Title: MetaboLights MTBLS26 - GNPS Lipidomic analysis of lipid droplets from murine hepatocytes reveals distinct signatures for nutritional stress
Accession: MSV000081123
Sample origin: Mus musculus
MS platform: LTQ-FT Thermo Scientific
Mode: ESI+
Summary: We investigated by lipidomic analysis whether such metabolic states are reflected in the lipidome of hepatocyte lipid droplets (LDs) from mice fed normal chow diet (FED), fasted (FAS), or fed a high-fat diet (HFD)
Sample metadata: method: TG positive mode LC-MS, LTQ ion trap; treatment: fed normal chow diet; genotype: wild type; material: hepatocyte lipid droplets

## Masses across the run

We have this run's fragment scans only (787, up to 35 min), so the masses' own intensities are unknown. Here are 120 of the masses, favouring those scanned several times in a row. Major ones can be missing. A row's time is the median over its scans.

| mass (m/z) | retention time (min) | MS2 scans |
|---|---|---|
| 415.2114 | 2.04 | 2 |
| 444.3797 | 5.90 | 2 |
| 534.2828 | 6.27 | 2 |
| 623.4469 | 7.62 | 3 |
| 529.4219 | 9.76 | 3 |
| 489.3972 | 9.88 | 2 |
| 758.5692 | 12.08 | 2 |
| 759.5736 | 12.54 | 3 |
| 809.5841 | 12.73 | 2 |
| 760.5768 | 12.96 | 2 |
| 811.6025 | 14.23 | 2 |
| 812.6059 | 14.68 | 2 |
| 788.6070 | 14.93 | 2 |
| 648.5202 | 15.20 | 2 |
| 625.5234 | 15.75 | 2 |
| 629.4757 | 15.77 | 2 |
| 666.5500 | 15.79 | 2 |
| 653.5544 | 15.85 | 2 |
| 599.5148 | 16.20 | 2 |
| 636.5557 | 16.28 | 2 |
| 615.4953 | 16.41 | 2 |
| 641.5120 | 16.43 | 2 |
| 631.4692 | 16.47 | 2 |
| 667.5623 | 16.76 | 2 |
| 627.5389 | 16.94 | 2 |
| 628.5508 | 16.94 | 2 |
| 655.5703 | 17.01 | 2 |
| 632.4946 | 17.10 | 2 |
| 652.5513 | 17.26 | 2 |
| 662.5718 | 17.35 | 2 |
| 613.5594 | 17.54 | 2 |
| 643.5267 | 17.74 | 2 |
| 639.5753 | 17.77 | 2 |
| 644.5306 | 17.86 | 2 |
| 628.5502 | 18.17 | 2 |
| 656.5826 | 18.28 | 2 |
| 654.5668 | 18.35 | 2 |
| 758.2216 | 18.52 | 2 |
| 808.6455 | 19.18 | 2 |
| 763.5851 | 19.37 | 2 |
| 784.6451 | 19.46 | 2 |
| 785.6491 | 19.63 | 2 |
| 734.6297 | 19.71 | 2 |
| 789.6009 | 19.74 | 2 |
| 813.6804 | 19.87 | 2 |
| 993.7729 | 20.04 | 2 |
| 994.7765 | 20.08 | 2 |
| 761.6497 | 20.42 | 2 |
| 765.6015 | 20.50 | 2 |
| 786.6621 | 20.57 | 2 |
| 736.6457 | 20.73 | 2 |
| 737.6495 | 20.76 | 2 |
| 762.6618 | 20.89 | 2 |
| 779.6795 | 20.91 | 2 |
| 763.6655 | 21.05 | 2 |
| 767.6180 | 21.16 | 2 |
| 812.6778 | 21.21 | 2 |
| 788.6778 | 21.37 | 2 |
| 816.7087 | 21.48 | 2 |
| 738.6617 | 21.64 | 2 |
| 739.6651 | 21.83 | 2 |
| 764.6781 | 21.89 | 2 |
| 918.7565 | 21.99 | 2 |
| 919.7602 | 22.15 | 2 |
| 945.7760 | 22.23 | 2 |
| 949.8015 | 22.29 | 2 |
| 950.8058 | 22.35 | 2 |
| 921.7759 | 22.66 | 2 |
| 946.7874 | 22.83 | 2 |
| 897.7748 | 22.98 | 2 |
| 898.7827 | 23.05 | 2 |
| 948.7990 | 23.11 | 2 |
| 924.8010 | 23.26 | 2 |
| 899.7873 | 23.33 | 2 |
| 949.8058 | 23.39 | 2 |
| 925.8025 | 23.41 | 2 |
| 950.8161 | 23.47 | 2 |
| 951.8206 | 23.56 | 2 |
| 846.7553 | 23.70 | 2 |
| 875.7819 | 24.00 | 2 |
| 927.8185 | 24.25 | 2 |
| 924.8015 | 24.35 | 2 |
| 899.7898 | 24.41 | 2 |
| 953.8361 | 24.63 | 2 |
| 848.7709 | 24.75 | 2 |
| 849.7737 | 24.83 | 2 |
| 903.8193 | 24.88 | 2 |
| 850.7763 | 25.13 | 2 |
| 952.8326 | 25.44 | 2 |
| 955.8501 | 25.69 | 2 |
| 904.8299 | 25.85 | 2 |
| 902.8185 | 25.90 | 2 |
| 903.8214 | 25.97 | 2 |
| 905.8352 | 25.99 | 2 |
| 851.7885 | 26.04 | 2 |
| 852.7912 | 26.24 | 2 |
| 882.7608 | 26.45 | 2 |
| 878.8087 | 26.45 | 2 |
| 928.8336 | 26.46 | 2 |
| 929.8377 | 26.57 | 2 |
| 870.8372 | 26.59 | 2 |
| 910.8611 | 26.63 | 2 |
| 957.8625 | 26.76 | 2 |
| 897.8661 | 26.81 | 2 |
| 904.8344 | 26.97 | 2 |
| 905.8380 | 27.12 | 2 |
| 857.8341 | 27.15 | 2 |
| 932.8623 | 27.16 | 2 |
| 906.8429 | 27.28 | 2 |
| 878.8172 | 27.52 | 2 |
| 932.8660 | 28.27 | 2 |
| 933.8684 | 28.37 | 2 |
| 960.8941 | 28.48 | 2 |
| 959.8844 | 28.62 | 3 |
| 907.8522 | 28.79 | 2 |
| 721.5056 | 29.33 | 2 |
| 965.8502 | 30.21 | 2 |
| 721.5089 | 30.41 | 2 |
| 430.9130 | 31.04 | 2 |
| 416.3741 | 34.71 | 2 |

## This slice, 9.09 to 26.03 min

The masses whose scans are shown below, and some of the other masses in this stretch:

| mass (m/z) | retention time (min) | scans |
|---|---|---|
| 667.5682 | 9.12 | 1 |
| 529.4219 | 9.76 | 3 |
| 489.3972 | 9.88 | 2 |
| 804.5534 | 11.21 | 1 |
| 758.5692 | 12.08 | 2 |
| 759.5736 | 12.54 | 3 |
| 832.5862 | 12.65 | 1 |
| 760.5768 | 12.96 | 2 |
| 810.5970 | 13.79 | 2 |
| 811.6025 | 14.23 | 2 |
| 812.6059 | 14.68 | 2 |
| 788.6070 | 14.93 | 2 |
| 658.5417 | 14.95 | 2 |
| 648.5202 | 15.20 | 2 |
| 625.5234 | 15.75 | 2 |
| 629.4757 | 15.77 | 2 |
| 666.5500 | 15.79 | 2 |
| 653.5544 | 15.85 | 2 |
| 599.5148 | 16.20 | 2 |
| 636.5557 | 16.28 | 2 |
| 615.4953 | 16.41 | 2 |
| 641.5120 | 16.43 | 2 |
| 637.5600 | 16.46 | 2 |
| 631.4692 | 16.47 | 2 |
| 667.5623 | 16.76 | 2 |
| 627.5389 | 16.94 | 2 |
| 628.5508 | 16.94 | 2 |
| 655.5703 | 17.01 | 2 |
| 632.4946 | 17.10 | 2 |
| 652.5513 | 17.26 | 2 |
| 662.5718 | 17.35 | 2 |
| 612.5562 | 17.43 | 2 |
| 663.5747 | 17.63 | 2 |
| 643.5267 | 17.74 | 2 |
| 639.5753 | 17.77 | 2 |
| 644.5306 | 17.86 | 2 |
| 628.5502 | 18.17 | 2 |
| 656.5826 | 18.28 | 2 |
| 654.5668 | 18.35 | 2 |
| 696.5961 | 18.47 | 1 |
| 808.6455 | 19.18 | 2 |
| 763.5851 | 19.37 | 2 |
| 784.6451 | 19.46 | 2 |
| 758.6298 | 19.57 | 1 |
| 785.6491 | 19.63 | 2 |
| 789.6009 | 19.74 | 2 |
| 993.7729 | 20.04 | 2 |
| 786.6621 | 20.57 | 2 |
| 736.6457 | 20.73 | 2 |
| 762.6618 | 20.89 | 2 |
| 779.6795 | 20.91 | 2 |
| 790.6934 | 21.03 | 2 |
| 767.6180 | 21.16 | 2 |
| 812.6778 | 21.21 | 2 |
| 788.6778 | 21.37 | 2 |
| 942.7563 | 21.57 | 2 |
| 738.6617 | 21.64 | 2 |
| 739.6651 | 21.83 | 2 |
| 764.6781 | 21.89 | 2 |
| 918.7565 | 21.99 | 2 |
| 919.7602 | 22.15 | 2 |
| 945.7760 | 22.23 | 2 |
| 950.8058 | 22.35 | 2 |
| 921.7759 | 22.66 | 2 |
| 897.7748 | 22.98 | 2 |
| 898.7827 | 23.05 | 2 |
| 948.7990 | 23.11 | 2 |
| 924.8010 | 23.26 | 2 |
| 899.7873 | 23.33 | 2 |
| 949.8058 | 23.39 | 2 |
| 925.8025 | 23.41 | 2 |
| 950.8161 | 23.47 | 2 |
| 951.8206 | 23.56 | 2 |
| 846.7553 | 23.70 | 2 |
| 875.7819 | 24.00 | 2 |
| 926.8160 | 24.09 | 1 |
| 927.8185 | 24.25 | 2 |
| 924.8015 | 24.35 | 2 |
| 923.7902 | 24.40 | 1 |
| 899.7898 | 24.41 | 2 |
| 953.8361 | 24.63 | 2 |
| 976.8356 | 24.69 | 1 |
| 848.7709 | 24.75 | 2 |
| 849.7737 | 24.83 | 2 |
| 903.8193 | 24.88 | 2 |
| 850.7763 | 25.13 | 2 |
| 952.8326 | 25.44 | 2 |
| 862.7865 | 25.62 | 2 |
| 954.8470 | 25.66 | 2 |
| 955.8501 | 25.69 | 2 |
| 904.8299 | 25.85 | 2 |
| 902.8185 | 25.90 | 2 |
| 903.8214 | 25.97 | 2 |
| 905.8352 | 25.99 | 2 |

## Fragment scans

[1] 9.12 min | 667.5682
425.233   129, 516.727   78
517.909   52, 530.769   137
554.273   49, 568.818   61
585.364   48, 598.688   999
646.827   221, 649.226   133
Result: Reads as inorganic or metal-containing ion. Confidence 0.65.

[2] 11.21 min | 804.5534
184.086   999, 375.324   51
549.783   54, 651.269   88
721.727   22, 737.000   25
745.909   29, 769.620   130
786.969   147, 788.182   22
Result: Tentative composition C46H79NO8P+. Confidence 0.52.
Assigned peaks: m/z 375.324 C25H43O2+

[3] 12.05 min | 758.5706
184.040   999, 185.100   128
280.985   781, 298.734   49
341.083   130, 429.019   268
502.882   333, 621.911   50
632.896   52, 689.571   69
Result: Tentative composition C42H81NO8P+.

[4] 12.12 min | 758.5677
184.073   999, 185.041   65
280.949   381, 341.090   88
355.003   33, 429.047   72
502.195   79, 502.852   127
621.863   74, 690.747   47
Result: Lipid PC 34:2 (C42H80NO8P, [M+H]+); chains and positions are not fixed. Confidence 1.00.
Assigned peaks: m/z 184.073 C5H15NO4P+

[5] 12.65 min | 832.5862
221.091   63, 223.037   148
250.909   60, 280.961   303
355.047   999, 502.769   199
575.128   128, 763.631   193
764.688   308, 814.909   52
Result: Tentative composition C48H83NO8P+.

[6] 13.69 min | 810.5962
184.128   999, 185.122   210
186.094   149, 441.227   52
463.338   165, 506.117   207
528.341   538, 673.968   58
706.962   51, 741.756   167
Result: Tentative composition C46H85NO8P+. A better scan would help confirm this. Some main peaks are unassigned, so the spectrum may be mixed.

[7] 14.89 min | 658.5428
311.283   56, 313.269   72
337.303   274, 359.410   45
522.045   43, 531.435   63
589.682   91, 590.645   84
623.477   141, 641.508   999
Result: Tentative composition C39H73NNaO5+. This ion alone may not settle the call. Confidence 0.67.
Assigned peaks: m/z 531.435 C32H60NaO4+ | m/z 641.508 C39H70NaO5+

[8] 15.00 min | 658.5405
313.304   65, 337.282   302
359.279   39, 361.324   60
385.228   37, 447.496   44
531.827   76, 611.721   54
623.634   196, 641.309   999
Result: Tentative composition C39H73NNaO5+. This ion alone may not settle the call. Some main peaks are unassigned, so the spectrum may be mixed.

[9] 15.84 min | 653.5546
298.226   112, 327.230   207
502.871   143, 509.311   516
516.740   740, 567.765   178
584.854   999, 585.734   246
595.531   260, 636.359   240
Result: Reads as inorganic or metal-containing ion. Confidence 0.65.

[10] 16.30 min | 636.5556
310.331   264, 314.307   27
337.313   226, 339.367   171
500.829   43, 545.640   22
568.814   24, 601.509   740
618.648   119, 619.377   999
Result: Tentative composition C39H74NO5+. Some main peaks are unassigned, so the spectrum may be mixed.

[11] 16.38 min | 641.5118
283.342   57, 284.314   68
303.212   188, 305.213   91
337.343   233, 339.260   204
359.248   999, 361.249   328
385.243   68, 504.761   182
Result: Tentative composition C39H70NaO5+. This ion alone may not settle the call. Some main peaks are unassigned, so the spectrum may be mixed.

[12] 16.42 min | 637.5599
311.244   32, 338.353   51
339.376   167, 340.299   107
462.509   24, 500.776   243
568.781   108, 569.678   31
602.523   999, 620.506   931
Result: Reads as inorganic or metal-containing ion. Confidence 0.65.

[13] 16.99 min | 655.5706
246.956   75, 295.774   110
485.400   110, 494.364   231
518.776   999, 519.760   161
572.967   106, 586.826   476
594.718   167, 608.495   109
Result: Reads as inorganic or metal-containing ion. Confidence 0.65.

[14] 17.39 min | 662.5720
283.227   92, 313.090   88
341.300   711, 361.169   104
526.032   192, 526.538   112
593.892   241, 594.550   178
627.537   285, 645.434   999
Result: Tentative composition C41H76NO5+. Some main peaks are unassigned, so the spectrum may be mixed.

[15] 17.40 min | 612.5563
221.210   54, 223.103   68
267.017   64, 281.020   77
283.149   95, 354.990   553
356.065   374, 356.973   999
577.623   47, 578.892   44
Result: Tentative composition C37H74NO5+. A better scan would help confirm this. Some main peaks are unassigned, so the spectrum may be mixed.

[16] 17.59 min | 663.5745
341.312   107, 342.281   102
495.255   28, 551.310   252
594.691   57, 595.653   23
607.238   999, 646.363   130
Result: Tentative composition C41H76NO5+. The selected precursor is its M+1 isotope peak.

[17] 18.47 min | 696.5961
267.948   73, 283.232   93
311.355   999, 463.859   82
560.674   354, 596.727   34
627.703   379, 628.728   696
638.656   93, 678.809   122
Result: Reads as inorganic or metal-containing ion. Confidence 0.65.

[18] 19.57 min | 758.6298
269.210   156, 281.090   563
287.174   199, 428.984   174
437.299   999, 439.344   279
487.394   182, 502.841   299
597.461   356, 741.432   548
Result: Tentative composition C47H84NO6+. Some main peaks are unassigned, so the spectrum may be mixed.

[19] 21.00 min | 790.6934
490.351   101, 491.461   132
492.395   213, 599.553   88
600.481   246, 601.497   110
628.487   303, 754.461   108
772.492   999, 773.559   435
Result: Tentative composition C49H92NO6+. A better scan would help confirm this. Some main peaks are unassigned, so the spectrum may be mixed.

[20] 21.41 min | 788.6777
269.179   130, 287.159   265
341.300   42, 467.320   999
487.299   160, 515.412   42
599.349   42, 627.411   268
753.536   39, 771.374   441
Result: Tentative composition C49H90NO6+. A better scan would help confirm this. Some main peaks are unassigned, so the spectrum may be mixed.

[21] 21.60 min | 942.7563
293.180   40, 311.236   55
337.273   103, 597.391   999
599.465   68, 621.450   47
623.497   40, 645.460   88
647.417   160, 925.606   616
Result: Tentative composition C61H100NO6+. Some main peaks are unassigned, so the spectrum may be mixed.

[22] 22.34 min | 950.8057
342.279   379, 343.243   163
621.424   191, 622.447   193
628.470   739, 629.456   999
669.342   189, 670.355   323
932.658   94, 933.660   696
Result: Tentative composition C61H106NO6+. The selected precursor is its M+2 isotope peak.

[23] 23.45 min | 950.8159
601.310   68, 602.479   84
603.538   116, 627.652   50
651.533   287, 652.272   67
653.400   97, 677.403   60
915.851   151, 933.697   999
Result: Tentative composition C61H108NO6+. Some main peaks are unassigned, so the spectrum may be mixed.

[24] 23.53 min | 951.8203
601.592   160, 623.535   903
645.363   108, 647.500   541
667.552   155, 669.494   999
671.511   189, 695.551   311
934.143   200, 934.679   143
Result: Tentative composition C61H108NO6+. The selected precursor is its M+1 isotope peak. Confidence 0.64.

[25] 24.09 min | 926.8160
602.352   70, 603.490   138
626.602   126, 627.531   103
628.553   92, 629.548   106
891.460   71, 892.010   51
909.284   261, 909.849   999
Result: Tentative composition C59H108NO6+. Some main peaks are unassigned, so the spectrum may be mixed.

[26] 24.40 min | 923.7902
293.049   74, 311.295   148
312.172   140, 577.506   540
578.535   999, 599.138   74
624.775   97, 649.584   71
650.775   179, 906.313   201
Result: Tentative composition C59H104NO6+. The selected precursor is its M+1 isotope peak. Confidence 0.63.

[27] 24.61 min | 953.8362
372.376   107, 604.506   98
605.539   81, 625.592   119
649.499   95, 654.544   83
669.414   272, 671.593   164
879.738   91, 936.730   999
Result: Tentative composition C61H110NO6+. The selected precursor is its M+1 isotope peak.

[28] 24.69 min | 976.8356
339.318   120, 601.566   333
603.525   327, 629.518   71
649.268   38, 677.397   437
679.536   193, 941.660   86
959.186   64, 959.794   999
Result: Tentative composition C63H110NO6+.

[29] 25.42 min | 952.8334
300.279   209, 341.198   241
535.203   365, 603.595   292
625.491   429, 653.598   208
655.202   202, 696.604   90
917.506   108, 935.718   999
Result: Tentative composition C61H110NO6+. Some main peaks are unassigned, so the spectrum may be mixed.

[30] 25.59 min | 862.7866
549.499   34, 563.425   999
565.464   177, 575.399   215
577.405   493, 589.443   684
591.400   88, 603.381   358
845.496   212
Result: Tentative composition C54H104NO6+. A better scan would help confirm this. Some main peaks are unassigned, so the spectrum may be mixed.

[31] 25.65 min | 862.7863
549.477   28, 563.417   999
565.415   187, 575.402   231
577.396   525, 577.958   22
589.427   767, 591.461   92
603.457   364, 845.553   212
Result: Tentative composition C54H104NO6+. A better scan would help confirm this. Some main peaks are unassigned, so the spectrum may be mixed.

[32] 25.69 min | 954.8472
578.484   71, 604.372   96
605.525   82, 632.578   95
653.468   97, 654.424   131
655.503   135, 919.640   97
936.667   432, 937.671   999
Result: Tentative composition C61H112NO6+. Some main peaks are unassigned, so the spectrum may be mixed.

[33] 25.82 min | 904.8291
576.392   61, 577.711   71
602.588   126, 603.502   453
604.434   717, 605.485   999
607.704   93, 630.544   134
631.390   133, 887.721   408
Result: Tentative composition C57H110NO6+. A better scan would help confirm this. Some main peaks are unassigned, so the spectrum may be mixed.

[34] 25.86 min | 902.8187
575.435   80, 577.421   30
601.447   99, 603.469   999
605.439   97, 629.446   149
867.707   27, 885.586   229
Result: Tentative composition C57H108NO6+. Some main peaks are unassigned, so the spectrum may be mixed.

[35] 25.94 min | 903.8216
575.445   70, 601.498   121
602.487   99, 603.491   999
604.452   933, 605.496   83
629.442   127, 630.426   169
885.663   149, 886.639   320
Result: Tentative composition C57H108NO6+. The selected precursor is its M+1 isotope peak.

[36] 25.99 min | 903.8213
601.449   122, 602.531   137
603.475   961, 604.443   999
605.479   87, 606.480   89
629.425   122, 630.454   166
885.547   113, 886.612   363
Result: Tentative composition C57H108NO6+. The selected precursor is its M+1 isotope peak.

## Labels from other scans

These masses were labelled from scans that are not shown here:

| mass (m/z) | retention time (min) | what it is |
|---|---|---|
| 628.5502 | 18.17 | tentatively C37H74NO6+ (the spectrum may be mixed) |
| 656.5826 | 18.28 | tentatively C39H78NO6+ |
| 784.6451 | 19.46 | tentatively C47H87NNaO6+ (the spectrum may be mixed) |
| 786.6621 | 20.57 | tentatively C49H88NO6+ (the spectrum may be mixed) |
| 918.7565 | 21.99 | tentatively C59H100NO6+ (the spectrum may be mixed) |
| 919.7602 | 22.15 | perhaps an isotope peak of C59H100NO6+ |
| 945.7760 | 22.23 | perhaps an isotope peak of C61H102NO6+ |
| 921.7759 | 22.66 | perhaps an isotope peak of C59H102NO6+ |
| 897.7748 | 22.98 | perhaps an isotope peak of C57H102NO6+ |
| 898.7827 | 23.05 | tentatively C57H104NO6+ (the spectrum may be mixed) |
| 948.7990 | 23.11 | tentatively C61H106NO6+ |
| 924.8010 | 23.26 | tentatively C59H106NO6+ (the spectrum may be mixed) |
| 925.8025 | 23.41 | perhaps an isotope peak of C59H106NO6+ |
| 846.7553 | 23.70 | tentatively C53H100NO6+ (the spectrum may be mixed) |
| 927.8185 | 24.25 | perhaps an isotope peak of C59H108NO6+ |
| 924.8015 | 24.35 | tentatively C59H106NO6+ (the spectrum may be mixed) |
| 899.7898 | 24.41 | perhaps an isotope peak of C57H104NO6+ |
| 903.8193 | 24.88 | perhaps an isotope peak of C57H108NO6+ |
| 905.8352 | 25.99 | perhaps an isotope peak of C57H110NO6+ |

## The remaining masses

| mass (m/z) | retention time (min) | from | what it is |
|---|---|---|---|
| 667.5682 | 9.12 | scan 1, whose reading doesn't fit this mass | unknown |
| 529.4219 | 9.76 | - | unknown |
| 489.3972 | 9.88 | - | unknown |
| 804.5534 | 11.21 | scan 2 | tentatively C46H79NO8P+ |
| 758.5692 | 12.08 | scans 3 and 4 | PC 34:2, C42H80NO8P [M+H]+ |
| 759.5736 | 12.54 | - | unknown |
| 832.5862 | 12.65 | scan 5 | tentatively C48H83NO8P+ |
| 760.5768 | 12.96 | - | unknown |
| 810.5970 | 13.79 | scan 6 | tentatively C46H85NO8P+ (the spectrum may be mixed) |
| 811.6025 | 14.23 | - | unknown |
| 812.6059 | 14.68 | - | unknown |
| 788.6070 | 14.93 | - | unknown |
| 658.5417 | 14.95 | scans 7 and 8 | tentatively C39H73NNaO5+ |
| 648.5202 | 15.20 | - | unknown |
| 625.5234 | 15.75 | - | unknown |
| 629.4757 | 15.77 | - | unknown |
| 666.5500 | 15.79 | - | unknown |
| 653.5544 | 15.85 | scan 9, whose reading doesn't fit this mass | unknown |
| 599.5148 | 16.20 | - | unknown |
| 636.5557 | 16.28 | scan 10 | tentatively C39H74NO5+ (the spectrum may be mixed) |
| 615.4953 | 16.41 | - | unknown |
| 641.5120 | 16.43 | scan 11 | tentatively C39H70NaO5+ (the spectrum may be mixed) |
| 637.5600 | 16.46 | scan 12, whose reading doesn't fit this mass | unknown |
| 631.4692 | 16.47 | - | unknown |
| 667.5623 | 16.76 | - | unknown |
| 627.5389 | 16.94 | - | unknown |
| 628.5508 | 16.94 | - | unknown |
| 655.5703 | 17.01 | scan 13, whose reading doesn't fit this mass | unknown |
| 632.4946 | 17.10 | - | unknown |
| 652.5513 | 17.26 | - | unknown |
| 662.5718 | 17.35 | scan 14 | tentatively C41H76NO5+ (the spectrum may be mixed) |
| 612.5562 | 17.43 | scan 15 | tentatively C37H74NO5+ (the spectrum may be mixed) |
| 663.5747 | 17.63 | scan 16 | perhaps an isotope peak of C41H76NO5+ |
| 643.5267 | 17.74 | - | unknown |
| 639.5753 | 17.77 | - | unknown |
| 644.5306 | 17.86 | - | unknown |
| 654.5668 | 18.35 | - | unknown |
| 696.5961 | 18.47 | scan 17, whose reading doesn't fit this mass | unknown |
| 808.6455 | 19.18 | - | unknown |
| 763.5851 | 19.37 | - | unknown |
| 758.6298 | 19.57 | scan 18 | tentatively C47H84NO6+ (the spectrum may be mixed) |
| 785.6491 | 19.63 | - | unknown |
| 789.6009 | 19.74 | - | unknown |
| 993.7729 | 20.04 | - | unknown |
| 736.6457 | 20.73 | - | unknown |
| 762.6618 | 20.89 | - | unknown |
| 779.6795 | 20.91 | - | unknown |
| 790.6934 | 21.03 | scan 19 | tentatively C49H92NO6+ (the spectrum may be mixed) |
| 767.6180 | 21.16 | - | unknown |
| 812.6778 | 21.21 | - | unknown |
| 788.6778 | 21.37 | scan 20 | tentatively C49H90NO6+ (the spectrum may be mixed) |
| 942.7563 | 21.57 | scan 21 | tentatively C61H100NO6+ (the spectrum may be mixed) |
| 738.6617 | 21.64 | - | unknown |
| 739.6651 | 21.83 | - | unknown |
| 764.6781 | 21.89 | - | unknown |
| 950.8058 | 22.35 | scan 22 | perhaps an isotope peak of C61H106NO6+ |
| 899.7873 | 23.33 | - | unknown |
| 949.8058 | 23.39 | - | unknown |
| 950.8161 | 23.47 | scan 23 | tentatively C61H108NO6+ (the spectrum may be mixed) |
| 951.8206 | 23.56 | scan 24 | perhaps an isotope peak of C61H108NO6+ |
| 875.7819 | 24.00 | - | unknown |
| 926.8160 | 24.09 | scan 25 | tentatively C59H108NO6+ (the spectrum may be mixed) |
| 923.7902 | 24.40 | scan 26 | perhaps an isotope peak of C59H104NO6+ |
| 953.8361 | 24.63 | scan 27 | perhaps an isotope peak of C61H110NO6+ |
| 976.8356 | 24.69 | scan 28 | tentatively C63H110NO6+ |
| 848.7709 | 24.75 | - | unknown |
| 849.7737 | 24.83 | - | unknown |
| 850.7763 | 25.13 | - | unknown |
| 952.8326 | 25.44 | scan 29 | tentatively C61H110NO6+ (the spectrum may be mixed) |
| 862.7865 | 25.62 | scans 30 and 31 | tentatively C54H104NO6+ (the spectrum may be mixed) |
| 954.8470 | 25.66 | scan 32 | tentatively C61H112NO6+ (the spectrum may be mixed) |
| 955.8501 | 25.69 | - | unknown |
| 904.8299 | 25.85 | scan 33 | tentatively C57H110NO6+ (the spectrum may be mixed) |
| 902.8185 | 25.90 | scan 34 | tentatively C57H108NO6+ (the spectrum may be mixed) |
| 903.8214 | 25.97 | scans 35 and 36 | perhaps an isotope peak of C57H108NO6+ |